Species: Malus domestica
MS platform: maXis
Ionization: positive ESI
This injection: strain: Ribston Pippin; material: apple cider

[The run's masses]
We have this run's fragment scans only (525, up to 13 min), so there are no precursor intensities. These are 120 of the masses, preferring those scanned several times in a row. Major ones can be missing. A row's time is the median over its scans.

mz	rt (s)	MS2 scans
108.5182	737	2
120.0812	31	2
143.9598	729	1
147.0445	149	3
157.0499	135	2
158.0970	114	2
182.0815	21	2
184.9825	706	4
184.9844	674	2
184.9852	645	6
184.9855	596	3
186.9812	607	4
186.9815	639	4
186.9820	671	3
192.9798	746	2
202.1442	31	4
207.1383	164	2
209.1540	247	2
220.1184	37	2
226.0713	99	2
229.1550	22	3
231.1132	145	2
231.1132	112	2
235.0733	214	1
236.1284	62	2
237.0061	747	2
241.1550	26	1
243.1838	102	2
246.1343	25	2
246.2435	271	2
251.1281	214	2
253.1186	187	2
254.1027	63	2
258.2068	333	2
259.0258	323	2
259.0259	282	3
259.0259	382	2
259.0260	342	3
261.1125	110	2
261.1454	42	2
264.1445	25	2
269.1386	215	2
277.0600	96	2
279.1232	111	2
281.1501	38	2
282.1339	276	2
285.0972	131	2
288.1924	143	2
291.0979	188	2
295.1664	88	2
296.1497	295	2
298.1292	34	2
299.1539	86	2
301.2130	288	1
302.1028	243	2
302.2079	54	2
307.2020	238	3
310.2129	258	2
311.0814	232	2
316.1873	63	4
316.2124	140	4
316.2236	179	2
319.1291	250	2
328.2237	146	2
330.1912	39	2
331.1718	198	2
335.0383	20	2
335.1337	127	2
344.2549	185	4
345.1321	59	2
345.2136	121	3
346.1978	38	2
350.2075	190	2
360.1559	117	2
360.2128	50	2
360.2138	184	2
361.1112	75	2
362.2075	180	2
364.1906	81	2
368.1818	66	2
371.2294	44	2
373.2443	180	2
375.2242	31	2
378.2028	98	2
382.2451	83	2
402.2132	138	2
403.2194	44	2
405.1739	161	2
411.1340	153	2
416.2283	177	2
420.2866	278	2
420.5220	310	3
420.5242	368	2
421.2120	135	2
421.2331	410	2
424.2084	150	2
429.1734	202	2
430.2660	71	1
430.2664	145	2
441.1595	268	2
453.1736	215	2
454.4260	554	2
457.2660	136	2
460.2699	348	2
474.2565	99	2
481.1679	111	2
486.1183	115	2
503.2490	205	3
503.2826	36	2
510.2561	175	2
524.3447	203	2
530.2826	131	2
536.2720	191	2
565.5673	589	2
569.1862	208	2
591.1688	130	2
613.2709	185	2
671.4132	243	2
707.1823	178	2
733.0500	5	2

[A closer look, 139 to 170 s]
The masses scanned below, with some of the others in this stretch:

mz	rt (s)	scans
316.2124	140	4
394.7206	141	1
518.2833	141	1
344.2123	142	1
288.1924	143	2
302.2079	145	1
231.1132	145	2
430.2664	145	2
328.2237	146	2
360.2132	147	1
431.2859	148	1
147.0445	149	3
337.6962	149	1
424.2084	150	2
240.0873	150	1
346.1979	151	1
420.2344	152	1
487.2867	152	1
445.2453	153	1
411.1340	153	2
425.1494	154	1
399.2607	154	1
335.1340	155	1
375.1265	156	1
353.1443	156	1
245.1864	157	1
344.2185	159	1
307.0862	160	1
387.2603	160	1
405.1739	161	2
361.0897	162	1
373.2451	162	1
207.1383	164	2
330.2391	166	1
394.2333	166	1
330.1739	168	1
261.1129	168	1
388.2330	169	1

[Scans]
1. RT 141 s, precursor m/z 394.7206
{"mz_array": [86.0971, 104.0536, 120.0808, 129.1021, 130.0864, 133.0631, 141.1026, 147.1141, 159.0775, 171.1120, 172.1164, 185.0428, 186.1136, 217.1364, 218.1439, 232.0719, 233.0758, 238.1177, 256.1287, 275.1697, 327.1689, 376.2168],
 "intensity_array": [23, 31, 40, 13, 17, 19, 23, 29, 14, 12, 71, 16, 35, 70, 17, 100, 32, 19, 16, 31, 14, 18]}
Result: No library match. Formula: undetermined. By mass alone: 159.0775 C6H11N2O3+, 141.1026 C7H13N2O+, 130.0864 C6H12NO2+, 120.0808 C8H10N+, 86.0971 C5H12N+.

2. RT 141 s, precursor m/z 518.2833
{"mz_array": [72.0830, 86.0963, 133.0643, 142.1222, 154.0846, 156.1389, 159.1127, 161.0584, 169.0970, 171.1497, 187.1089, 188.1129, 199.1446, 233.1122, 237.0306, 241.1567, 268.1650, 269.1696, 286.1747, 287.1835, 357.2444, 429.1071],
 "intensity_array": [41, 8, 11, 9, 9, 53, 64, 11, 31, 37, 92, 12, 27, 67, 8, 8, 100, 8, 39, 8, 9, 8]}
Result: Ion C22H40N5O9+, likely [M+H]+ of C22H39N5O9; structure open.
Chance of each structure for C22H39N5O9 [M+H]+:
  0.11 CC(C)C(N)C(=O)NC(CO)C(=O)NC(C(=O)NC(C(=O)NC(CC(=O)O)C(=O)O)C(C)C)C(C)C (in silico)
  0.05 CC(C)C(NC(=O)C(N)CO)C(=O)NC(C(=O)NC(C(=O)NC(CC(=O)O)C(=O)O)C(C)C)C(C)C (in silico)
  0.84 something else
Assigned peaks:
  199.1446 C10H19N2O2+
  187.1089 C8H15N2O3+
  171.1497 C9H19N2O+
  169.0970 C8H13N2O2+
  161.0584 C8H7N3O+•
  159.1127 C7H15N2O2+
  156.1389 C9H18NO+
  86.0963 C5H12N+

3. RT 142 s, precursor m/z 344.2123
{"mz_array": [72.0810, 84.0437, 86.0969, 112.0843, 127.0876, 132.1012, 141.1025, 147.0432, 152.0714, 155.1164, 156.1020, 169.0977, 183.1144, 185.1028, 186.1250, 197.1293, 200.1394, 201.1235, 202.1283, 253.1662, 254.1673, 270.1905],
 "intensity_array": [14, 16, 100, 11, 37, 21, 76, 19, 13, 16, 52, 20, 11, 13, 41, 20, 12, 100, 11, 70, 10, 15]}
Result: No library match. Formula: undetermined. By mass alone: 169.0977 C8H13N2O2+, 152.0714 C8H10NO2+, 141.1025 C7H13N2O+, 127.0876 C6H11N2O+, 86.0969 C5H12N+, 72.0810 C4H10N+.

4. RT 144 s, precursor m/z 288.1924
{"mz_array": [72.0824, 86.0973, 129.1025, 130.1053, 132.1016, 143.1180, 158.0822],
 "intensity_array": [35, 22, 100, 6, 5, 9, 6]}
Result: Ion C13H26N3O4+, likely [M+H]+ of C13H25N3O4; structure open.
Chance of each structure for C13H25N3O4 [M+H]+:
  0.32 Gly-Val-Leu, CC(C)CC(NC(=O)C(NC(=O)CN)C(C)C)C(=O)O
  0.07 Gly-Val-Ile, CCC(C)C(NC(=O)C(NC(=O)CN)C(C)C)C(=O)O
  0.61 something else
Assigned peaks:
  158.0822 C7H12NO3+
  143.1180 C7H15N2O+
  132.1016 C6H14NO2+
  129.1025 C6H13N2O+
  86.0973 C5H12N+

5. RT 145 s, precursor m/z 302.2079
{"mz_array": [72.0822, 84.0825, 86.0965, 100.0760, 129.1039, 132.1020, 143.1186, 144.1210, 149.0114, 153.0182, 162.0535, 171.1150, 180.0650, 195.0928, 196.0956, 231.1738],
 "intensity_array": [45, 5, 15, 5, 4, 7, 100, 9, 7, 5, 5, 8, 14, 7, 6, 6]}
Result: Ion C14H28N3O4+, likely [M+H]+ of C14H27N3O4; structure open. A better scan would help confirm this.
Chance of each structure for C14H27N3O4 [M+H]+:
  0.16 Leu-Ala-Val, CC(C)CC(N)C(=O)NC(C)C(=O)NC(C(=O)O)C(C)C
  0.04 CC(C)CC(N)C(=O)NCC(=O)NC(CC(C)C)C(=O)O
  0.04 Ile-Ala-Val, CCC(C)C(N)C(=O)NC(C)C(=O)NC(C(=O)O)C(C)C
  0.04 Ala-Ile-Val, CCC(C)C(NC(=O)C(C)N)C(=O)NC(C(=O)O)C(C)C
  0.72 something else
Assigned peaks:
  153.0182 C7H5O4+
  143.1186 C7H15N2O+
  132.1020 C6H14NO2+
  100.0760 C5H10NO+
  86.0965 C5H12N+

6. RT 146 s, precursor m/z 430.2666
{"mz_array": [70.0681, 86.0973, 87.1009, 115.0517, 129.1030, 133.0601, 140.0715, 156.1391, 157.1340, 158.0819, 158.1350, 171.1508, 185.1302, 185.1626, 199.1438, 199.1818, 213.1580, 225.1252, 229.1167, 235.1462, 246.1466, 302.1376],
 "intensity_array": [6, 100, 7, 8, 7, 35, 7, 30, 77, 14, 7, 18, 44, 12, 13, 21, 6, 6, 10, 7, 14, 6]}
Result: Ion C19H36N5O6+, likely [M+H]+ of C19H35N5O6; structure open.
Assigned peaks:
  246.1466 C10H20N3O4+
  225.1252 C11H17N2O3+
  199.1818 C11H23N2O+
  158.0819 C7H12NO3+
  157.1340 C8H17N2O+
  156.1391 C9H18NO+
  140.0715 C7H10NO2+
  129.1030 C6H13N2O+
  86.0973 C5H12N+

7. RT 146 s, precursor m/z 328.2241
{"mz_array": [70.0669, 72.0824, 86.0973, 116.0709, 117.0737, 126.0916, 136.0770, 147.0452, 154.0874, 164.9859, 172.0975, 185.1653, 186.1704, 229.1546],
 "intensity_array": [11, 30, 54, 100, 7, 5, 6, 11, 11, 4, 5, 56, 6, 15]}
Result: Ion C16H30N3O4+, likely [M+H]+ of C16H29N3O4; structure open.
Chance of each structure for C16H29N3O4 [M+H]+:
  0.10 Ile-Val-Pro, CCC(C)C(N)C(=O)NC(C(=O)N1CCCC1C(=O)O)C(C)C
  0.08 Val-Ile-Pro, CCC(C)C(NC(=O)C(N)C(C)C)C(=O)N1CCCC1C(=O)O
  0.06 Leu-Val-Pro, CC(C)CC(N)C(=O)NC(C(=O)N1CCCC1C(=O)O)C(C)C
  0.04 Val-Leu-Pro, CC(C)CC(NC(=O)C(N)C(C)C)C(=O)N1CCCC1C(=O)O
  0.72 something else
Assigned peaks:
  229.1546 C11H21N2O3+ (loss of C5H9NO)
  185.1653 C10H21N2O+
  172.0975 C8H14NO3+
  154.0874 C8H12NO2+
  147.0452 C9H7O2+
  136.0770 C8H10NO+
  126.0916 C7H12NO+
  116.0709 C5H10NO2+
  86.0973 C5H12N+

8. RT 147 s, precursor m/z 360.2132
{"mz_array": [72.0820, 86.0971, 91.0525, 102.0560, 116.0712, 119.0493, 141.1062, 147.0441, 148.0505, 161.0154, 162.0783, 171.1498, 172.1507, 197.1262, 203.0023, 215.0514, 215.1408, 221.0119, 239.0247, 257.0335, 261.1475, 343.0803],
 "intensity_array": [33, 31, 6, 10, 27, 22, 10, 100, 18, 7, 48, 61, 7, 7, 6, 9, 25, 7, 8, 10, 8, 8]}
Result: Best ion formula, uncertain: C16H30N3O6+.
Chance of each structure for C16H29N3O6 [M+H]+:
  0.19 CC(=O)NC(CO)C(=O)NC(CC(C)C)C(=O)NC(C(=O)O)C(C)C
  0.07 Glu-Ile-Val, CCC(C)C(NC(=O)C(N)CCC(=O)O)C(=O)NC(C(=O)O)C(C)C
  0.74 something else
Assigned peaks:
  171.1498 C9H19N2O+
  148.0505 C7H6N3O+
  147.0441 C9H7O2+
  119.0493 C8H7O+
  116.0712 C5H10NO2+
  102.0560 C4H8NO2+
  86.0971 C5H12N+
  72.0820 C4H10N+

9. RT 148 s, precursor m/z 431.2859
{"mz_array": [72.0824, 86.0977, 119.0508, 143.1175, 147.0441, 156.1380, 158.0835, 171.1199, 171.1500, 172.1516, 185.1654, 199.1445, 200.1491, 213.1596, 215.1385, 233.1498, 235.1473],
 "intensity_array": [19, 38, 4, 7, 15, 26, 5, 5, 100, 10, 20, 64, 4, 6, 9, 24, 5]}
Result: Ion C20H39N4O6+, likely [M+H]+ of C20H38N4O6; structure open.
Chance of each structure for C20H38N4O6 [M+H]+:
  0.08 CC(C)CC(NC(=O)C(NC(=O)C(N)C(C)C)C(C)C)C(=O)NC(C(=O)O)C(C)O (in silico)
  0.05 CCC(C)C(NC(=O)C(NC(=O)C(N)C(C)C)C(C)C)C(=O)NC(C(=O)O)C(C)O (in silico)
  0.87 something else
Assigned peaks:
  233.1498 C10H21N2O4+
  213.1596 C11H21N2O2+
  199.1445 C10H19N2O2+
  185.1654 C10H21N2O+
  171.1500 C9H19N2O+
  156.1380 C9H18NO+
  147.0441 C9H7O2+
  143.1175 C7H15N2O+
  86.0977 C5H12N+

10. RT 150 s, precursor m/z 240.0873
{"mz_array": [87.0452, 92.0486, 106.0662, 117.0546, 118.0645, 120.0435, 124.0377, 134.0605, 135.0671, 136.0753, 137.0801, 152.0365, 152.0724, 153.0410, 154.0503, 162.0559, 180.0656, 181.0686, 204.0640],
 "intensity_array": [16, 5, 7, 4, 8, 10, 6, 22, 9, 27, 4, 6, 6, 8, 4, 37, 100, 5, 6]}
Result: Ion C11H14NO5+, likely [M+H]+ of C11H13NO5; structure open.
Assigned peaks:
  180.0656 C9H10NO3+ (loss of C2H4O2)
  162.0559 C9H8NO2+ (loss of C2H6O3)
  154.0503 C7H8NO3+ (loss of C4H6O2)
  136.0753 C8H10NO+
  134.0605 C8H8NO+
  117.0546 C5H9O3+
  106.0662 C7H8N+
  87.0452 C4H7O2+

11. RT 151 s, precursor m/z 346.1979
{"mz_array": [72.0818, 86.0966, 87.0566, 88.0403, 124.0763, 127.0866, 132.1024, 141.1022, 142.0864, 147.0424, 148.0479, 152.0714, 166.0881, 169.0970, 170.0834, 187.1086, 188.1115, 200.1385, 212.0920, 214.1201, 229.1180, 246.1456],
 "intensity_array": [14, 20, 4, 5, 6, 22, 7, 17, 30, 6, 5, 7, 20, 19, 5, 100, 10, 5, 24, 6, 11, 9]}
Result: Ion C15H28N3O6+, likely [M+H]+ of C15H27N3O6; structure open.
Assigned peaks:
  246.1456 C10H20N3O4+
  214.1201 C9H16N3O3+
  212.0920 C10H14NO4+
  187.1086 C8H15N2O3+
  169.0970 C8H13N2O2+
  152.0714 C8H10NO2+
  142.0864 C7H12NO2+
  141.1022 C7H13N2O+
  132.1024 C6H14NO2+
  127.0866 C6H11N2O+
  124.0763 C7H10NO+
  88.0403 C3H6NO2+
  86.0966 C5H12N+
  72.0818 C4H10N+

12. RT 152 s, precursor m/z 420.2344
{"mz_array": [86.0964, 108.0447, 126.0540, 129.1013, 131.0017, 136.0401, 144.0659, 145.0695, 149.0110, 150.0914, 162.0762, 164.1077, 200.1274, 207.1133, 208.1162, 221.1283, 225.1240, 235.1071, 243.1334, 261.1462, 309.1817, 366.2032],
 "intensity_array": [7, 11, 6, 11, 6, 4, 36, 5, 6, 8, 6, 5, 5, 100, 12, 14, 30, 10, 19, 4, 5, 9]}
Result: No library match. Formula: undetermined. By mass alone: 164.1077 C10H14NO+, 144.0659 C6H10NO3+, 108.0447 C6H6NO+, 86.0964 C5H12N+.

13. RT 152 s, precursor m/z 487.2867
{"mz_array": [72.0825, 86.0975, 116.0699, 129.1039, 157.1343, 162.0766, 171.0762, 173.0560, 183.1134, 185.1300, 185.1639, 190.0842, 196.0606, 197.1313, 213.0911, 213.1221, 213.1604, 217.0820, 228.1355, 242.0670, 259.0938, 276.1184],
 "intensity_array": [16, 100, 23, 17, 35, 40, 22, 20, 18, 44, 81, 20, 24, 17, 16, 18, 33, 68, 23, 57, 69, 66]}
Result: Ion C21H39N6O7+, likely [M+H]+ of C21H38N6O7; structure open. A better scan would help confirm this.
Assigned peaks:
  276.1184 C8H16N6O5+•
  242.0670 C10H12NO6+
  228.1355 C10H18N3O3+
  217.0820 C8H13N2O5+
  213.1604 C11H21N2O2+
  213.1221 C8H15N5O2+•
  213.0911 C14H13O2+
  196.0606 C9H10NO4+
  185.1300 C9H17N2O2+
  183.1134 C9H15N2O2+
  173.0560 C6H9N2O4+
  171.0762 C7H11N2O3+
  162.0766 C6H12NO4+
  157.1343 C8H17N2O+
  86.0975 C5H12N+

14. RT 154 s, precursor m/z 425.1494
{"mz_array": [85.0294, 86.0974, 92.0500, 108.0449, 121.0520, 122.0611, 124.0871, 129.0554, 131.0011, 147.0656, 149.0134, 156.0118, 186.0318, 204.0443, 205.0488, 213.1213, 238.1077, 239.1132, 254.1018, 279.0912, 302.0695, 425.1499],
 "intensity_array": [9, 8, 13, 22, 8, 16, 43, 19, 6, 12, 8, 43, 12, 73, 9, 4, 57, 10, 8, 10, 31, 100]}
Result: Ion C18H25N4O6S+, likely [M+H]+ of C18H24N4O6S; structure open.
Chance of each structure for C18H24N4O6S [M+H]+:
  0.22 Cc1cc(C)nc(NS(=O)(=O)c2ccc(NC3OC(C)C(O)C(O)C3O)cc2)n1 (in silico)
  0.78 something else
Assigned peaks:
  425.1499 C18H25N4O6S+ (precursor)
  302.0695 C12H16NO6S+
  254.1018 C10H14N4O4+•
  238.1077 C12H16NO4+
  156.0118 C6H6NO2S+
  147.0656 C6H11O4+
  129.0554 C6H9O3+
  124.0871 C6H10N3+
  122.0611 C7H8NO+
  121.0520 C5H5N4+
  108.0449 C6H6NO+
  92.0500 C6H6N+
  86.0974 C5H12N+
  85.0294 C4H5O2+

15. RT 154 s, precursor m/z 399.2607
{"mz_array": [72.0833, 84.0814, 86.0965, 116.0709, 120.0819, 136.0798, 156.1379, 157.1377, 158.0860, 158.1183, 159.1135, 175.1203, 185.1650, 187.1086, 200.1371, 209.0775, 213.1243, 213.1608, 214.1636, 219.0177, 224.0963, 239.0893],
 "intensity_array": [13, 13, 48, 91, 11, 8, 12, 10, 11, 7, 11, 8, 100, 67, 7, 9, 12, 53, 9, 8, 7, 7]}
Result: Ion C19H35N4O5+, likely [M+H]+ of C19H34N4O5; structure open.
Assigned peaks:
  213.1608 C11H21N2O2+
  213.1243 C10H17N2O3+
  187.1086 C8H15N2O3+
  185.1650 C10H21N2O+
  175.1203 C6H15N4O2+
  159.1135 C7H15N2O2+
  158.1183 C8H16NO2+
  120.0819 C8H10N+
  116.0709 C5H10NO2+
  86.0965 C5H12N+
  84.0814 C5H10N+

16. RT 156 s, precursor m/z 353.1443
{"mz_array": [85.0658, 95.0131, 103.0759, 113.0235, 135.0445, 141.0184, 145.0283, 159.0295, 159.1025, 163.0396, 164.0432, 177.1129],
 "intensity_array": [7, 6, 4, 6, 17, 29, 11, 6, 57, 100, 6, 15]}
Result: Ion C14H25O10+, likely [M+H]+ of C14H24O10; structure open.
Assigned peaks:
  177.1129 C8H17O4+
  163.0396 C9H7O3+
  159.1025 C8H15O3+
  159.0295 C6H7O5+
  145.0283 C9H5O2+
  141.0184 C6H5O4+
  135.0445 C8H7O2+
  113.0235 C5H5O3+
  103.0759 C5H11O2+
  95.0131 C5H3O2+
  85.0658 C5H9O+

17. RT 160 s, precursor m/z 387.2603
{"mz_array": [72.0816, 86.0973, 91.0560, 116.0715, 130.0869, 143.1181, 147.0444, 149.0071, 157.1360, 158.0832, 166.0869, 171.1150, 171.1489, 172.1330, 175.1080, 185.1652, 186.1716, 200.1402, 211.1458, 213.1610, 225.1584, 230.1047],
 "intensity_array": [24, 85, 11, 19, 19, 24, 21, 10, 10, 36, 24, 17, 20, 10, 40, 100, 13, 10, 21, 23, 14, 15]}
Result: Best ion formula, uncertain: C18H35N4O5+.
Assigned peaks:
  213.1610 C11H21N2O2+
  211.1458 C11H19N2O2+
  200.1402 C9H18N3O2+
  185.1652 C10H21N2O+
  175.1080 C7H15N2O3+
  172.1330 C9H18NO2+
  171.1489 C9H19N2O+
  166.0869 C9H12NO2+
  147.0444 C9H7O2+
  143.1181 C7H15N2O+
  130.0869 C6H12NO2+
  116.0715 C5H10NO2+
  86.0973 C5H12N+
  72.0816 C4H10N+

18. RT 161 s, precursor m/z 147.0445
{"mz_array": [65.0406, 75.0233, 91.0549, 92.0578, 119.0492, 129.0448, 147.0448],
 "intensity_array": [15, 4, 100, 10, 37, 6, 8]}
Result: Ion formula C9H7O2+; adduct and structure open.
Assigned peaks:
  147.0448 C9H7O2+ (precursor)
  119.0492 C8H7O+ (loss of CO)
  91.0549 C7H7+ (loss of C2O2)

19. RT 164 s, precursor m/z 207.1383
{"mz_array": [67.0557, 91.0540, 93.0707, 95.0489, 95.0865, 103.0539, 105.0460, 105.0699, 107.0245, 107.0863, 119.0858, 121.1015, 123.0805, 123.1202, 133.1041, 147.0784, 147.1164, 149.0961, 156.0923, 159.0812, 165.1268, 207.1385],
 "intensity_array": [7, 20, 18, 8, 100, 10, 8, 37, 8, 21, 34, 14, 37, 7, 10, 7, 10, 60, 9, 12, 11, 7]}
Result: Ion formula C13H19O2+; adduct and structure open.
Assigned peaks:
  207.1385 C13H19O2+ (precursor)
  159.0812 C11H11O+
  149.0961 C10H13O+ (loss of C3H6O)
  147.1164 C11H15+ (loss of C2H4O2)
  123.0805 C8H11O+ (loss of C5H8O)
  121.1015 C9H13+ (loss of C4H6O2)
  119.0858 C9H11+ (loss of C4H8O2)
  107.0863 C8H11+
  105.0699 C8H9+
  103.0539 C8H7+
  95.0865 C7H11+
  95.0489 C6H7O+
  93.0707 C7H9+
  91.0540 C7H7+

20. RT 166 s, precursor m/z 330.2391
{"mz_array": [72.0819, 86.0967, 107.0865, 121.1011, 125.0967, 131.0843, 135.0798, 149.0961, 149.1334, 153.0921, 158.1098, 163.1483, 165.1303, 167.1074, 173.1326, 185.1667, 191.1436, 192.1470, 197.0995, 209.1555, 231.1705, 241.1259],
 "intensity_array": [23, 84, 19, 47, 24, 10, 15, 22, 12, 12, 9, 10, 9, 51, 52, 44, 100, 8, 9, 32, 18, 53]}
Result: Ion C16H32N3O4+, likely [M+H]+ of C16H31N3O4; structure open.
Chance of each structure for C16H31N3O4 [M+H]+:
  0.11 Leu-Val-Val, CC(C)CC(N)C(=O)NC(C(=O)NC(C(=O)O)C(C)C)C(C)C
  0.89 something else
Assigned peaks:
  231.1705 C11H23N2O3+ (loss of C5H9NO)
  191.1436 C13H19O+
  173.1326 C13H17+
  167.1074 C10H15O2+
  163.1483 C12H19+
  153.0921 C9H13O2+
  149.1334 C11H17+
  149.0961 C10H13O+
  135.0798 C7H9N3+•
  125.0967 C8H13O+
  121.1011 C9H13+
  107.0865 C8H11+
  86.0967 C5H12N+
  72.0819 C4H10N+

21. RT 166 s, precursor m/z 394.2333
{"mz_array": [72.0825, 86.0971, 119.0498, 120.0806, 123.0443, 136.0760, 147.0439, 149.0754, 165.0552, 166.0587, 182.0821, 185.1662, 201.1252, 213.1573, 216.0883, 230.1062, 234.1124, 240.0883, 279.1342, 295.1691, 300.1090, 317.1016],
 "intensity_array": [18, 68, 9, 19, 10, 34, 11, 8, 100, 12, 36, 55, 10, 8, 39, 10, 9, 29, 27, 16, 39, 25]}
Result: [M+H]+ of C20H31N3O5; a weak lead is Val-Ile-Tyr, CCC(C)C(NC(=O)C(N)C(C)C)C(=O)NC(Cc1ccc(O)cc1)C(=O)O or something close to it.
Assigned peaks:
  295.1691 C18H21N3O+•
  279.1342 C14H19N2O4+
  240.0883 C11H14NO5+
  234.1124 C13H16NO3+
  230.1062 C13H14N2O2+•
  216.0883 C9H14NO5+
  185.1662 C10H21N2O+
  182.0821 C9H12NO3+
  165.0552 C9H9O3+
  147.0439 C9H7O2+
  136.0760 C8H10NO+
  123.0443 C7H7O2+
  120.0806 C8H10N+
  119.0498 C8H7O+
  86.0971 C5H12N+

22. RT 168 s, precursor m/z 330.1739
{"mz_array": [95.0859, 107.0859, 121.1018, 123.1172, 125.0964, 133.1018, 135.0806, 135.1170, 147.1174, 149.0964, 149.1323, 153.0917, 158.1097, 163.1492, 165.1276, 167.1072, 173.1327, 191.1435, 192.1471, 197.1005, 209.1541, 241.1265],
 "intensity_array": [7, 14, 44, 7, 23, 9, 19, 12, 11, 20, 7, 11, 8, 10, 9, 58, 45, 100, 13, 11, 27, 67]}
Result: Ion formula C16H28NO4S+; adduct and structure open.
Assigned peaks:
  241.1265 C13H21O2S+ (loss of C3H7NO2)
  209.1541 C13H21O2+
  197.1005 C11H17OS+
  191.1435 C13H19O+
  173.1327 C13H17+
  167.1072 C10H15O2+
  165.1276 C11H17O+
  163.1492 C12H19+
  153.0917 C9H13O2+
  149.1323 C11H17+
  149.0964 C10H13O+
  147.1174 C11H15+
  135.1170 C10H15+
  135.0806 C9H11O+
  133.1018 C10H13+
  125.0964 C8H13O+
  123.1172 C9H15+
  121.1018 C9H13+
  107.0859 C8H11+
  95.0859 C7H11+

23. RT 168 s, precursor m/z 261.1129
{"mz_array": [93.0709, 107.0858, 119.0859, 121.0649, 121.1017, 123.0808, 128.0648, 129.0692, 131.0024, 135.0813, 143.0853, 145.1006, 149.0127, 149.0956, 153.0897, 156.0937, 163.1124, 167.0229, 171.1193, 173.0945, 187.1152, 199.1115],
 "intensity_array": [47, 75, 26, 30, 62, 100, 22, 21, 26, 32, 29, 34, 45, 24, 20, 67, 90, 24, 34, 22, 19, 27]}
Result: Ion formula C15H17O4+; adduct and structure open.
Assigned peaks:
  199.1115 C14H15O+ (loss of CH2O3)
  163.1124 C11H15O+ (loss of C4H2O3)
  156.0937 C12H12+•
  143.0853 C11H11+
  135.0813 C9H11O+
  123.0808 C8H11O+
  121.1017 C9H13+
  121.0649 C8H9O+
  119.0859 C9H11+
  107.0858 C8H11+
  93.0709 C7H9+

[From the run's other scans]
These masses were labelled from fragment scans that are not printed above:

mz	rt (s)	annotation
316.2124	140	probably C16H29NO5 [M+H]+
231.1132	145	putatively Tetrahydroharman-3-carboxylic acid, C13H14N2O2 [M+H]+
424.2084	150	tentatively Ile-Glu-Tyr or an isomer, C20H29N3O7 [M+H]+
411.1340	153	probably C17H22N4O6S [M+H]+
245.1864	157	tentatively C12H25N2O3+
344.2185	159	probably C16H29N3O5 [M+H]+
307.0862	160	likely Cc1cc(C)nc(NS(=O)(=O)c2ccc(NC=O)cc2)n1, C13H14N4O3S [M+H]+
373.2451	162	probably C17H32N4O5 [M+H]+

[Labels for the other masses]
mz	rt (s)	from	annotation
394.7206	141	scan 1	unknown
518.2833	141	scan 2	probably C22H39N5O9 [M+H]+
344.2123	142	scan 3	unknown
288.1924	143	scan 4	probably C13H25N3O4 [M+H]+
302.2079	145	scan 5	probably C14H27N3O4 [M+H]+
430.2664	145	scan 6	probably C19H35N5O6 [M+H]+
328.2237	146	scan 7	probably C16H29N3O4 [M+H]+
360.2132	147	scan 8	tentatively C16H30N3O6+
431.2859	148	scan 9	probably C20H38N4O6 [M+H]+
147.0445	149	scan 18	C9H7O2+
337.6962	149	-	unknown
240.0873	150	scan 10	probably C11H13NO5 [M+H]+
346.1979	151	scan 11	probably C15H27N3O6 [M+H]+
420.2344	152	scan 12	unknown
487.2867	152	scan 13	probably C21H38N6O7 [M+H]+
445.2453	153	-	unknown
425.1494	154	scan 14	probably C18H24N4O6S [M+H]+
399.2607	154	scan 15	probably C19H34N4O5 [M+H]+
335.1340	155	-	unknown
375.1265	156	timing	probably [M+Na]+ of the molecule that gives 353.1443 (C14H24O10)
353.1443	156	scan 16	probably C14H24O10 [M+H]+
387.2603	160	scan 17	tentatively C18H35N4O5+
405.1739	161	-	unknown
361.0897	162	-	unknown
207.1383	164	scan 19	C13H19O2+
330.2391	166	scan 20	probably C16H31N3O4 [M+H]+
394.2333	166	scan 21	tentatively Val-Ile-Tyr or an isomer, C20H31N3O5 [M+H]+
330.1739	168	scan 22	C16H28NO4S+
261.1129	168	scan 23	C15H17O4+
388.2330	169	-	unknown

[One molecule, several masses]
- At 156 s, 2 masses probably come from one molecule, C14H24O10: 353.1443 [M+H]+ and 375.1265 [M+Na]+.